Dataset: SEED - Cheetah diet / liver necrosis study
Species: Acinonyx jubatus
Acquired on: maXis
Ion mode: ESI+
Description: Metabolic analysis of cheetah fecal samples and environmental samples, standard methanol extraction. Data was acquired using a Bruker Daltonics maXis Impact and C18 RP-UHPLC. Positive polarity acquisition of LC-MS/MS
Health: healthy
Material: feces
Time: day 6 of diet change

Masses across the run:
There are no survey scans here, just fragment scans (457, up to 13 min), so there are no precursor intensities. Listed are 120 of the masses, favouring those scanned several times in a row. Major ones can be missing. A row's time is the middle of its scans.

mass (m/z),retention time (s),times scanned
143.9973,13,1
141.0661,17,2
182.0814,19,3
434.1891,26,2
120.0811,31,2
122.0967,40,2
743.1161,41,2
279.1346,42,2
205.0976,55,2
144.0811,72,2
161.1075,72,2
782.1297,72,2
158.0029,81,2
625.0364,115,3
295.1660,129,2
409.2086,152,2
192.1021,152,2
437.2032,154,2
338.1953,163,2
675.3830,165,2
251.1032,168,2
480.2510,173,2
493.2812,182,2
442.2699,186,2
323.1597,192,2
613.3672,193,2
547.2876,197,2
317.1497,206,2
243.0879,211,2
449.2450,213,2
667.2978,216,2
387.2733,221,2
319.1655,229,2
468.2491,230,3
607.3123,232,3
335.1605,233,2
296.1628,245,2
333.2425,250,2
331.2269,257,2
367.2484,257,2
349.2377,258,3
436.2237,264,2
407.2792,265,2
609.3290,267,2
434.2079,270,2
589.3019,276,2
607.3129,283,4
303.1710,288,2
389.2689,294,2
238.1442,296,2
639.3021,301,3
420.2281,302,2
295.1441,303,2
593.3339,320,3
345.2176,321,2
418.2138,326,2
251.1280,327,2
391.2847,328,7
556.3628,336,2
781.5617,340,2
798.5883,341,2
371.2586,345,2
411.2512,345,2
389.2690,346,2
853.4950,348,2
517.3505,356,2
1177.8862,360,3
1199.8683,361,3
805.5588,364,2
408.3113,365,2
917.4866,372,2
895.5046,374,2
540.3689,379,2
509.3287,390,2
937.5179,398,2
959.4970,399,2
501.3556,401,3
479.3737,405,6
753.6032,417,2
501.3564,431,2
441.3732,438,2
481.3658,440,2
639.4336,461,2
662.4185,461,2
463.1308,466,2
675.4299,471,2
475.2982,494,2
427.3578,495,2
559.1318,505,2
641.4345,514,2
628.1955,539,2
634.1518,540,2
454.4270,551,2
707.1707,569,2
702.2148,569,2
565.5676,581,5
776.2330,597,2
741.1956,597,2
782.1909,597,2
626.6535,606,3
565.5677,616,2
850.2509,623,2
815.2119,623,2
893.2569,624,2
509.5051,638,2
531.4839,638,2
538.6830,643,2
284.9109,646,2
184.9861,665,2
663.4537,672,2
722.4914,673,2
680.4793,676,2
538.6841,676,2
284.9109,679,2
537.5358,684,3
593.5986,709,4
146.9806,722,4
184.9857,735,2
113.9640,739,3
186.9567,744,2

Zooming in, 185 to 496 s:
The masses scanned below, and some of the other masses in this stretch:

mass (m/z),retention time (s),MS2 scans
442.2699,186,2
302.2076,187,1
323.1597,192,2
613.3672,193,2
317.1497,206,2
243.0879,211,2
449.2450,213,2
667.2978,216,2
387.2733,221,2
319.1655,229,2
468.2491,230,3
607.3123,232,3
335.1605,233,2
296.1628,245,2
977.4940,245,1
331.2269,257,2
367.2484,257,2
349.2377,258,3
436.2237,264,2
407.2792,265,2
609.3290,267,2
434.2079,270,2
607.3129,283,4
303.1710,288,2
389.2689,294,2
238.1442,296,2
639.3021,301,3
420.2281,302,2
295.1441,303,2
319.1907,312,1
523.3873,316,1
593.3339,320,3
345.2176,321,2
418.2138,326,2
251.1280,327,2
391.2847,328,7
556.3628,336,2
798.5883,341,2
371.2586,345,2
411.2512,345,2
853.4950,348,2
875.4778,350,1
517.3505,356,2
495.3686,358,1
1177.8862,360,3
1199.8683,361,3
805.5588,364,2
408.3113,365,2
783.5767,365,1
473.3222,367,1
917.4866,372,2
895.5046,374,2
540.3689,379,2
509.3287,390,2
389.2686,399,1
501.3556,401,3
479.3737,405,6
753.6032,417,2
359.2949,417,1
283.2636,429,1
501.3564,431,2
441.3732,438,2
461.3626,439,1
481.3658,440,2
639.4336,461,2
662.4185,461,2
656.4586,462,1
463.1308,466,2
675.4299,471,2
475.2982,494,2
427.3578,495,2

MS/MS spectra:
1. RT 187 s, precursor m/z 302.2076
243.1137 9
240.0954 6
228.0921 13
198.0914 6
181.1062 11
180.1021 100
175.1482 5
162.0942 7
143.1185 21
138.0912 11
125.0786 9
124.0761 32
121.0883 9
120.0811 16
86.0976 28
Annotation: Ion formula C14H28N3O4+; adduct and structure open. A better scan would help confirm this.

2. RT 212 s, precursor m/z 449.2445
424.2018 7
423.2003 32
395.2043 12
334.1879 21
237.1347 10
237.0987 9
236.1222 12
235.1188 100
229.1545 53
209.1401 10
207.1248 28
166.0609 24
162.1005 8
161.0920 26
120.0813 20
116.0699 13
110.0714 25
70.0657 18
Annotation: Reads as magnesium adduct ion (MgC17H37N4O8+).

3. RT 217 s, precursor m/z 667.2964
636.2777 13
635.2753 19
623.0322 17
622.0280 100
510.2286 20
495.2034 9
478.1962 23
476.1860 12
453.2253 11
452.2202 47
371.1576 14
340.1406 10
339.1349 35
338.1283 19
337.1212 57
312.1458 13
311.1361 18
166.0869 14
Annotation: Tentative composition C34H43N4O10+. A better scan would help confirm this.
Annotated peaks: m/z 510.2286 C32H32NO5+; m/z 495.2034 C28H31O8+ loss of C6H12N4O2; m/z 478.1962 C23H30N2O9+•; m/z 476.1860 C31H26NO4+; m/z 371.1576 C15H23N4O7+; m/z 339.1349 C19H19N2O4+; m/z 337.1212 C22H15N3O+•; m/z 312.1458 C15H22NO6+; m/z 311.1361 C13H19N4O5+; m/z 166.0869 C9H12NO2+

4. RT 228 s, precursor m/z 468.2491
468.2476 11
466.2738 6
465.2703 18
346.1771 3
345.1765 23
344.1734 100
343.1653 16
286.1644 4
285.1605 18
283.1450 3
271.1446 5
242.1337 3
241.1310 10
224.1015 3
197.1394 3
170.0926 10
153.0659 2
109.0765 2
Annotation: Tentative composition C26H34N3O5+. May be an in-source fragment.
Annotated peaks: m/z 468.2476 C26H34N3O5+ (precursor); m/z 344.1734 C19H24N2O4+•; m/z 343.1653 C19H23N2O4+ loss of C7H11NO; m/z 285.1605 C17H21N2O2+ loss of C9H13NO3; m/z 271.1446 C16H19N2O2+ loss of C10H15NO3; m/z 241.1310 C12H19NO4+•; m/z 170.0926 C7H12N3O2+

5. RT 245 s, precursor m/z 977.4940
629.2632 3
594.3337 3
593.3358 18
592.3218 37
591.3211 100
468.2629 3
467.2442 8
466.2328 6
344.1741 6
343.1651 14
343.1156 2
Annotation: Tentative composition C48H81O16S2+. A better scan would help confirm this.
Annotated peaks: m/z 591.3211 C29H51O10S+

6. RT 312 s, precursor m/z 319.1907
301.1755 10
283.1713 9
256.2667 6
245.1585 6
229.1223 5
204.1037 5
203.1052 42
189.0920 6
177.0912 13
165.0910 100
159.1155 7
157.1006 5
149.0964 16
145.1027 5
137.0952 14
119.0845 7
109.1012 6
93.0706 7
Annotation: C19H27O4+; most likely C19H26O4 as [M+H]+. No structure assigned.
Ranked candidates for C19H26O4 [M+H]+: Cc1c(C)c2c(c(C)c1O)C=CC(C)(CCCC(C)C(=O)O)O2 (in silico), p=12%; something else, p=88%
Annotated peaks: m/z 229.1223 C15H17O2+ loss of C4H10O2; m/z 189.0920 C12H13O2+ loss of C7H14O2; m/z 177.0912 C11H13O2+ loss of C8H14O2; m/z 165.0910 C10H13O2+ loss of C9H14O2; m/z 157.1006 C12H13+ loss of C7H14O4; m/z 149.0964 C10H13O+ loss of C9H14O3; m/z 109.1012 C8H13+; m/z 93.0706 C7H9+

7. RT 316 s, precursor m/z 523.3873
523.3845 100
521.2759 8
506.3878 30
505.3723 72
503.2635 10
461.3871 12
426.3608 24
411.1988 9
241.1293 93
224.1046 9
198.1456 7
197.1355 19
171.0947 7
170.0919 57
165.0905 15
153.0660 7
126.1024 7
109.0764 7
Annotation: Small ions: 153.0660 C7H9N2O2+, 126.1024 C6H12N3+, 109.0764 C6H9N2+. Formula: undetermined. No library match.

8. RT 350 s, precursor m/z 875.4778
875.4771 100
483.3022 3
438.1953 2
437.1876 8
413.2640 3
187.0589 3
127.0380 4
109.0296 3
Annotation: C45H72NaO15+; most likely C45H72O15 as [M+Na]+. No structure assigned. Another ion of the same compound would help confirm this.
Annotated peaks: m/z 875.4771 C45H72NaO15+ (precursor); m/z 187.0589 C6H12NaO5+; m/z 109.0296 C6H5O2+

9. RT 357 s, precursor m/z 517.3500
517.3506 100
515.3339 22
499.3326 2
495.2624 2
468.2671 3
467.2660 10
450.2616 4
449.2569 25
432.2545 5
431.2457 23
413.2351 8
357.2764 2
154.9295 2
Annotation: Tentative composition C29H50NaO6+.

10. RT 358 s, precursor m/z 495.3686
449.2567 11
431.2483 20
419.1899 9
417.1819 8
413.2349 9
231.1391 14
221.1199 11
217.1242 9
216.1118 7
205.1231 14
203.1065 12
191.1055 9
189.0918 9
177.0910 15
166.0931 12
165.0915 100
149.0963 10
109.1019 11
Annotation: Ion formula C29H51O6+; adduct and structure open. A better scan would help confirm this.
Annotated peaks: m/z 231.1391 C15H19O2+; m/z 205.1231 C13H17O2+; m/z 203.1065 C13H15O2+; m/z 189.0918 C12H13O2+; m/z 177.0910 C11H13O2+; m/z 165.0915 C10H13O2+; m/z 149.0963 C10H13O+; m/z 109.1019 C8H13+

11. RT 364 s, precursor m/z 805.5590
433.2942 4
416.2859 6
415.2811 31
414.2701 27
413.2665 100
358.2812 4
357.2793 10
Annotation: [M+Na]+ of C48H78O8; a weak lead is CC(CCC(=O)O)C1CCC2C3C(O)CC4CC(OC(=O)CCC(C)C5CCC6C7C(O)CC8CC(O)CCC8(C)C7CC(O)C56C)CCC4(C)C3CCC12C or something close to it. Another ion of the same compound would help confirm this.
Annotated peaks: m/z 433.2942 C24H42NaO5+; m/z 413.2665 C24H38NaO4+; m/z 357.2793 C24H37O2+

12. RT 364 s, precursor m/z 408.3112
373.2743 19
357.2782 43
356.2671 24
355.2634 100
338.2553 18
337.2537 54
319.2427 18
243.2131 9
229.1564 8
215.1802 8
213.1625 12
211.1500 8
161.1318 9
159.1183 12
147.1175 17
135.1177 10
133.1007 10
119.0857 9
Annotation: [M+NH4]+ of C24H38O4; a weak lead is 7alpha-hydroxy-3-oxo-5beta-cholan-24-oate, CC(CCC(=O)O)C1CCC2C3C(O)CC4CC(=O)CCC4(C)C3CCC12C or something close to it.
Ranked candidates for C24H38O4 [M+NH4]+: 7alpha-hydroxy-3-oxo-5beta-cholan-24-oate, CC(CCC(=O)O)C1CCC2C3C(O)CC4CC(=O)CCC4(C)C3CCC12C, p=41%; 12alpha-hydroxy-3-oxo-5beta-cholan-24-oate, CC(CCC(=O)O)C1CCC2C3CCC4CC(=O)CCC4(C)C3CC(O)C12C, p=24%; 3beta-Hydroxy-11-oxo-5beta-cholan-24-oic Acid, CC(CCC(=O)O)C1CCC2C3CCC4CC(O)CCC4(C)C3C(=O)CC12C, p=6%; CC(CCC(=O)O)C1CCC2C3CC(=O)C4CC(O)CCC4(C)C3CCC12C, p=5%; something else, p=24%
Annotated peaks: m/z 373.2743 C24H37O3+ loss of H2O + NH3; m/z 355.2634 C24H35O2+ loss of 2 H2O + NH3; m/z 337.2537 C24H33O+; m/z 319.2427 C24H31+; m/z 215.1802 C16H23+ loss of C8H19NO4; m/z 147.1175 C11H15+; m/z 135.1177 C10H15+; m/z 133.1007 C10H13+; m/z 119.0857 C9H11+

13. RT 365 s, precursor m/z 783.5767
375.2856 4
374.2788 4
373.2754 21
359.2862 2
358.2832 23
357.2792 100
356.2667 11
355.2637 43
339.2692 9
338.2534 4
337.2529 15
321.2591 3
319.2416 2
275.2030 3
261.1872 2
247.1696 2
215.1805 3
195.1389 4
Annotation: Comes out with scan 11, and the two masses fit one molecule, C48H78O8, as [M+Na]+ there and [M+H]+ here. [M+H]+ of C48H78O8; a weak lead is CC(CCC(=O)O)C1CCC2C3C(O)CC4CC(OC(=O)CCC(C)C5CCC6C7C(O)CC8CC(O)CCC8(C)C7CC(O)C56C)CCC4(C)C3CCC12C or something close to it.
Ranked candidates for C48H78O8 [M+H]+: CC(CCC(=O)O)C1CCC2C3C(O)CC4CC(OC(=O)CCC(C)C5CCC6C7C(O)CC8CC(O)CCC8(C)C7CC(O)C56C)CCC4(C)C3CCC12C, p=38%; CC(CCC(=O)OC1CCC2(C)C(C1)CC(O)C1C2CC(O)C2(C)C(C(C)CCC(=O)O)CCC12)C1CCC2C3CCC4CC(O)CCC4(C)C3CC(O)C12C, p=10%; CC(CCC(=O)OC1CCC2(C)C(C1)CC(O)C1C2CC(O)C2(C)C(C(C)CCC(=O)O)CCC12)C1CCC2C3C(O)CC4CC(O)CCC4(C)C3CCC12C, p=7%; something else, p=45%
Annotated peaks: m/z 373.2754 C24H37O3+; m/z 357.2792 C24H37O2+; m/z 355.2637 C24H35O2+; m/z 339.2692 C24H35O+; m/z 337.2529 C24H33O+

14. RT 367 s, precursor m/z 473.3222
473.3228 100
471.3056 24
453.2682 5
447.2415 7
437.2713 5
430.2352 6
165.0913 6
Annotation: Tentative composition C27H46NaO5+. A better scan would help confirm this.

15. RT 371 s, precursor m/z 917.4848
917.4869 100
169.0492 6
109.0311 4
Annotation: Tentative composition C47H74NaO16+. Another ion of the same compound would help confirm this.
Annotated peaks: m/z 917.4869 C47H74NaO16+ (precursor); m/z 169.0492 C8H9O4+

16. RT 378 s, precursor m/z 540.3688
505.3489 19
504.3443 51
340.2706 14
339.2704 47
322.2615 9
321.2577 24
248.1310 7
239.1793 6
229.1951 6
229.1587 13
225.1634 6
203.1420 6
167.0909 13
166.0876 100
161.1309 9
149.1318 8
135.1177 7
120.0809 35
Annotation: Likely Phe-DCA, CC(CCC(=O)NC(Cc1ccccc1)C(=O)O)C1CCC2C3CCC4CC(O)CCC4(C)C3CC(O)C12C or a close isomer (C33H49NO5, [M+H]+). A better scan would help confirm this.
Ranked candidates for C33H49NO5 [M+H]+: Phe-DCA, CC(CCC(=O)NC(Cc1ccccc1)C(=O)O)C1CCC2C3CCC4CC(O)CCC4(C)C3CC(O)C12C, p=33%; Phenylalanine conjugated chenodeoxycholic acid, CC(CCC(=O)NC(Cc1ccccc1)C(=O)O)C1CCC2C3C(O)CC4CC(O)CCC4(C)C3CCC12C, p=8%; something else, p=59%
Annotated peaks: m/z 321.2577 C24H33+; m/z 239.1793 C18H23+; m/z 229.1951 C17H25+; m/z 229.1587 C16H21O+; m/z 225.1634 C17H21+; m/z 166.0876 C9H12NO2+; m/z 135.1177 C10H15+; m/z 120.0809 C8H10N+

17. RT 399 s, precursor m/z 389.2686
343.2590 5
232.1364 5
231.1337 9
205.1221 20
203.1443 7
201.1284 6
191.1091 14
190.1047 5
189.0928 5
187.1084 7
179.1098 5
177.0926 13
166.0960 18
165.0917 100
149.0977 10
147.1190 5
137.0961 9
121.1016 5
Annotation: C24H37O4+; most likely C24H36O4 as [M+H]+. No structure assigned. A better scan would help confirm this.
Ranked candidates for C24H36O4 [M+H]+: CC(=CCCC(C)CCCC1(C)CCc2c(C)c(O)c(C)c(C)c2O1)C(=O)O (in silico), p=13%; something else, p=87%
Annotated peaks: m/z 205.1221 C13H17O2+ loss of C11H20O2; m/z 203.1443 C14H19O+ loss of C10H18O3; m/z 201.1284 C14H17O+ loss of C10H20O3; m/z 165.0917 C10H13O2+; m/z 137.0961 C9H13O+; m/z 121.1016 C9H13+

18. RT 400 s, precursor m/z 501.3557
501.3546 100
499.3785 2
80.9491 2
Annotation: Ion formula C29H50NaO5+; adduct and structure open. Another ion of the same compound would help confirm this.

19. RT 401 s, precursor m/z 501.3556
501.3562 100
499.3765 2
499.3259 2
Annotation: Ion formula C29H50NaO5+; adduct and structure open. Another ion of the same compound would help confirm this.

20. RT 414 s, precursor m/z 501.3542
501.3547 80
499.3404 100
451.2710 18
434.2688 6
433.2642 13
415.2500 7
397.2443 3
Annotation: Tentative composition C29H50NaO5+. Another ion of the same compound would help confirm this.

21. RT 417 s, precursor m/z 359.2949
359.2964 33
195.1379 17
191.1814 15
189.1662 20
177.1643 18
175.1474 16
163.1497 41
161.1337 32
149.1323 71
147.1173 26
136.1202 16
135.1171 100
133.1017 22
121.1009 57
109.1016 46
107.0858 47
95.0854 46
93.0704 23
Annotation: Tentatively Lithocholic acid, CC(CCC(=O)O)C1CCC2C3CCC4CC(O)CCC4(C)C3CCC12C (C24H40O3, [M+H-H2O]+). Likely class: Steroids and steroid derivatives.
Ranked candidates for C24H40O3 [M+H-H2O]+: Lithocholic acid, CC(CCC(=O)O)C1CCC2C3CCC4CC(O)CCC4(C)C3CCC12C, p=60%; CC(CCC(=O)O)C1CCC2C3CCC4CCCC(O)C4(C)C3CCC12C, p=4%; 7alpha-Hydroxy-5beta-cholan-24-oic Acid, CC(CCC(=O)O)C1CCC2C3C(O)CC4CCCCC4(C)C3CCC12C, p=3%; something else, p=33%
Annotated peaks: m/z 359.2964 C24H39O2+ (precursor); m/z 195.1379 C12H19O2+ loss of C12H20; m/z 177.1643 C13H21+ loss of C11H18O2; m/z 161.1337 C12H17+ loss of C12H22O2; m/z 149.1323 C11H17+; m/z 147.1173 C11H15+; m/z 135.1171 C10H15+; m/z 133.1017 C10H13+; m/z 121.1009 C9H13+; m/z 109.1016 C8H13+; m/z 107.0858 C8H11+; m/z 95.0854 C7H11+; m/z 93.0704 C7H9+

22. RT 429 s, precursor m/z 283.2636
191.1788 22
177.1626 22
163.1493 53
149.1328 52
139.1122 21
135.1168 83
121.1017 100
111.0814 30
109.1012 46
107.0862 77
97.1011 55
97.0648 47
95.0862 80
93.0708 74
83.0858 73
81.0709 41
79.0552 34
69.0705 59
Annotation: C18H35O2+; most likely C18H34O2 as [M+H]+. No structure assigned. Likely class: Fatty Acyls.
Annotated peaks: m/z 149.1328 C11H17+; m/z 139.1122 C9H15O+ loss of C9H20O; m/z 135.1168 C10H15+; m/z 121.1017 C9H13+; m/z 111.0814 C7H11O+ loss of C11H24O; m/z 109.1012 C8H13+ loss of C10H22O2; m/z 107.0862 C8H11+; m/z 97.1011 C7H13+ loss of C11H22O2; m/z 97.0648 C6H9O+ loss of C12H26O; m/z 95.0862 C7H11+ loss of C11H24O2; m/z 93.0708 C7H9+; m/z 83.0858 C6H11+; m/z 81.0709 C6H9+; m/z 79.0552 C6H7+; m/z 69.0705 C5H9+

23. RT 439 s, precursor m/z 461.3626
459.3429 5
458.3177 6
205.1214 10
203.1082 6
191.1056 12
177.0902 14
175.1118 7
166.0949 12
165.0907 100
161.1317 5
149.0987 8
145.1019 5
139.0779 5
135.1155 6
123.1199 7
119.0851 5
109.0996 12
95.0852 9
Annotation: [M+H]+ of C29H48O4; a weak lead is 13'-carboxy-alpha-tocopherol, Cc1c(C)c2c(c(C)c1O)CCC(C)(CCCC(C)CCCC(C)CCCC(C)C(=O)O)O2 or something close to it. Likely class: Prenol lipids. A better scan would help confirm this.
Ranked candidates for C29H48O4 [M+H]+: 13'-carboxy-alpha-tocopherol, Cc1c(C)c2c(c(C)c1O)CCC(C)(CCCC(C)CCCC(C)CCCC(C)C(=O)O)O2, p=33%; CCCC(Oc1c(C)c(C)c2c(c1C)CCC(C)(CCCC(C)CCCC(C)C)O2)C(=O)O, p=3%; Cc1c(C)c2c(c(C)c1O)CCC(C)(CCCC(C)CCCC(CCCC(C)C)C(=O)O)O2 (in silico), p=3%; something else, p=61%
Annotated peaks: m/z 175.1118 C12H15O+; m/z 165.0907 C10H13O2+; m/z 145.1019 C11H13+; m/z 119.0851 C9H11+; m/z 95.0852 C7H11+

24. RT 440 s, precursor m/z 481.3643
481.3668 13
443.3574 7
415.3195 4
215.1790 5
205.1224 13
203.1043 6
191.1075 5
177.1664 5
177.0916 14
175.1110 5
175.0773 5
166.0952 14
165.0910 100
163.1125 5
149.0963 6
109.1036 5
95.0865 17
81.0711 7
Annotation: Tentative composition C30H50NaO3+. A better scan would help confirm this.
Annotated peaks: m/z 481.3668 C30H50NaO3+ (precursor); m/z 415.3195 C25H44NaO3+ loss of C5H6; m/z 215.1790 C16H23+; m/z 205.1224 C13H17O2+; m/z 203.1043 C11H16NaO2+; m/z 191.1075 C12H15O2+; m/z 177.0916 C11H13O2+; m/z 165.0910 C10H13O2+; m/z 163.1125 C11H15O+; m/z 149.0963 C10H13O+; m/z 95.0865 C7H11+

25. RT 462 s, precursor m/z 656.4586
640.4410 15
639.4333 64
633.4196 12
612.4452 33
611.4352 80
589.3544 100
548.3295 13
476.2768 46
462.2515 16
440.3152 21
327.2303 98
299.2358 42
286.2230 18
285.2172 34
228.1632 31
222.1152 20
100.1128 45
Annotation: Precursor loses NH3 to 639.4333. Small ions: 100.1128 C6H14N+. Formula: undetermined. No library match.

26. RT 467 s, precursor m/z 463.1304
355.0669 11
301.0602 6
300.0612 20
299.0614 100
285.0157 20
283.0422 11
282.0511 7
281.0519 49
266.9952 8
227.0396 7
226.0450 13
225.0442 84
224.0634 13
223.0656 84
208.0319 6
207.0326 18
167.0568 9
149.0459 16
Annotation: Small ions: 167.0568 C6H7N4O2+, 149.0459 C6H5N4O+. Formula: undetermined. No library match.

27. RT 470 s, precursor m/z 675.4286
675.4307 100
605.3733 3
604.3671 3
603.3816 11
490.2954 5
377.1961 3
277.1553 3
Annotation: Ion formula C34H60N4NaO8+; adduct and structure open. A better scan would help confirm this.

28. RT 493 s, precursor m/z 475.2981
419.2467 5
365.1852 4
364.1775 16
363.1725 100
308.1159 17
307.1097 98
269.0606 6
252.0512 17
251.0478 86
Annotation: C28H44O4P+; most likely C28H43O4P as [M+H]+. No structure assigned. Likely class: Organic phosphoric acids and derivatives.
Annotated peaks: m/z 363.1725 C20H28O4P+ loss of C8H16; m/z 307.1097 C16H20O4P+ loss of C12H24; m/z 251.0478 C12H12O4P+

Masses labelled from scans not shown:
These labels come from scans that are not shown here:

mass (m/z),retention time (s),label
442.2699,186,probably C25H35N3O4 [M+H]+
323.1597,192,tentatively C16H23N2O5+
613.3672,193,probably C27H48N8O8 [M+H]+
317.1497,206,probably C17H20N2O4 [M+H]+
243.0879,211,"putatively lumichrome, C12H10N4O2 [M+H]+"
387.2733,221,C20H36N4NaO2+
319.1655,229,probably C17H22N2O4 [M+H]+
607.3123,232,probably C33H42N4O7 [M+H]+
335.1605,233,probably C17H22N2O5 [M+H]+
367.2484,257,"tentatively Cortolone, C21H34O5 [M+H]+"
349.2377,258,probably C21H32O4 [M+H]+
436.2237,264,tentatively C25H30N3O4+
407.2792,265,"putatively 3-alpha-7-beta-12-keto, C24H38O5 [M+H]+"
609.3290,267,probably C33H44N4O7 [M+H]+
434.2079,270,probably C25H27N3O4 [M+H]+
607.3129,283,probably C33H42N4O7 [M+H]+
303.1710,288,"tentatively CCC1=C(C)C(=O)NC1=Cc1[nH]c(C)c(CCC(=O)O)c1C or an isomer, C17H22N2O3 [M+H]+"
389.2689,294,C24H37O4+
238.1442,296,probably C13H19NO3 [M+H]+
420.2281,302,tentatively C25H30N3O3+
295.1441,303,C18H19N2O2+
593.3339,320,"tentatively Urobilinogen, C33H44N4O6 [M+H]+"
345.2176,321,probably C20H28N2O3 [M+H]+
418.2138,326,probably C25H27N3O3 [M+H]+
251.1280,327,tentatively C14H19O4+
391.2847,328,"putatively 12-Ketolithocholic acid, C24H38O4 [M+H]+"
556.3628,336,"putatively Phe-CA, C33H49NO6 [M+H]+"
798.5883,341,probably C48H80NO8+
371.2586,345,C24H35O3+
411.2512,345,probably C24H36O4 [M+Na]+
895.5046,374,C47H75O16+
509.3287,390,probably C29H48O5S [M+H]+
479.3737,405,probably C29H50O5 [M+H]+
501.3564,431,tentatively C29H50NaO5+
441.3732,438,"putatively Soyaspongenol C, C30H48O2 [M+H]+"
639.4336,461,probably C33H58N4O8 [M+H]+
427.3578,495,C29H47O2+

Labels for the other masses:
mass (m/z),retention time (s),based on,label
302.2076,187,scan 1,probably C14H28N3O4+
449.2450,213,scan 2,probably a magnesium adduct ion
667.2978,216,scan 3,tentatively C34H43N4O10+
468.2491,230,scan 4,tentatively C26H34N3O5+
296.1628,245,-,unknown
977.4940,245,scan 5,tentatively C48H81O16S2+
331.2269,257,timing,probably [M+H-2H2O]+ of the molecule that gives 367.2484 (tentatively Cortolone)
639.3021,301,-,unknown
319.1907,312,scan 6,probably C19H26O4 [M+H]+
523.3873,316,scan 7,unknown
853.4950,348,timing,probably [M+H]+ of the molecule that gives 875.4778 (C45H72O15)
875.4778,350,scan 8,probably C45H72O15 [M+Na]+
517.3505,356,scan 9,tentatively C29H50NaO6+
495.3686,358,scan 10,probably C29H51O6+
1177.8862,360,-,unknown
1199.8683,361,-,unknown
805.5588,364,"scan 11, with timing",probably [M+Na]+ of the molecule that gives 783.5767 (C48H78O8)
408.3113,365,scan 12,"tentatively 7alpha-hydroxy-3-oxo-5beta-cholan-24-oate or an isomer, C24H38O4 [M+NH4]+"
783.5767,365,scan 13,"tentatively CC(CCC(=O)O)C1CCC2C3C(O)CC4CC(OC(=O)CCC(C)C5CCC6C7C(O)CC8CC(O)CCC8(C)C7CC(O)C56C)CCC4(C)C3CCC12C or an isomer, C48H78O8 [M+H]+"
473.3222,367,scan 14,tentatively C27H46NaO5+
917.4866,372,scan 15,tentatively C47H74NaO16+
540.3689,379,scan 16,"likely Phe-DCA or an isomer, C33H49NO5 [M+H]+"
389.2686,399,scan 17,probably C24H36O4 [M+H]+
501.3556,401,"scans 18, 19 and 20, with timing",probably [M+Na]+ of the molecule that gives 479.3737 (C29H50O5)
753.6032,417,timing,probably [2M+H]+ of the molecule that gives 359.2949 (tentatively Lithocholic acid)
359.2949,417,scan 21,"tentatively Lithocholic acid, C24H40O3 [M+H-H2O]+"
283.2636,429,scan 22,probably C18H34O2 [M+H]+
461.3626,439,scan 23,"tentatively 13'-carboxy-alpha-tocopherol or an isomer, C29H48O4 [M+H]+"
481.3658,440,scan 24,tentatively C30H50NaO3+
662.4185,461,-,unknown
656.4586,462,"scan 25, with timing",probably [M+NH4]+ of the molecule that gives 639.4336 (C33H58N4O8)
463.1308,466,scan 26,unknown
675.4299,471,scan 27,probably C34H60N4NaO8+
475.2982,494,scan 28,probably C28H43O4P [M+H]+

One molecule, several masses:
- At 257 s, 2 masses probably come from one molecule, tentatively Cortolone (C21H34O5): 367.2484 [M+H]+ and 331.2269 [M+H-2H2O]+.
- At 350 s, 2 masses probably come from one molecule, C45H72O15: 875.4778 [M+Na]+ and 853.4950 [M+H]+.
- At 365 s, 2 masses probably come from one molecule, tentatively CC(CCC(=O)O)C1CCC2C3C(O)CC4CC(OC(=O)CCC(C)C5CCC6C7C(O)CC8CC(O)CCC8(C)C7CC(O)C56C)CCC4(C)C3CCC12C or an isomer (C48H78O8): 783.5767 [M+H]+ and 805.5588 [M+Na]+.
- At 405 s, 2 masses probably come from one molecule, C29H50O5: 479.3737 [M+H]+ and 501.3556 [M+Na]+.
- At 417 s, 2 masses probably come from one molecule, tentatively Lithocholic acid (C24H40O3): 359.2949 [M+H-H2O]+ and 753.6032 [2M+H]+.
- At 461 s, 2 masses probably come from one molecule, C33H58N4O8: 639.4336 [M+H]+ and 656.4586 [M+NH4]+.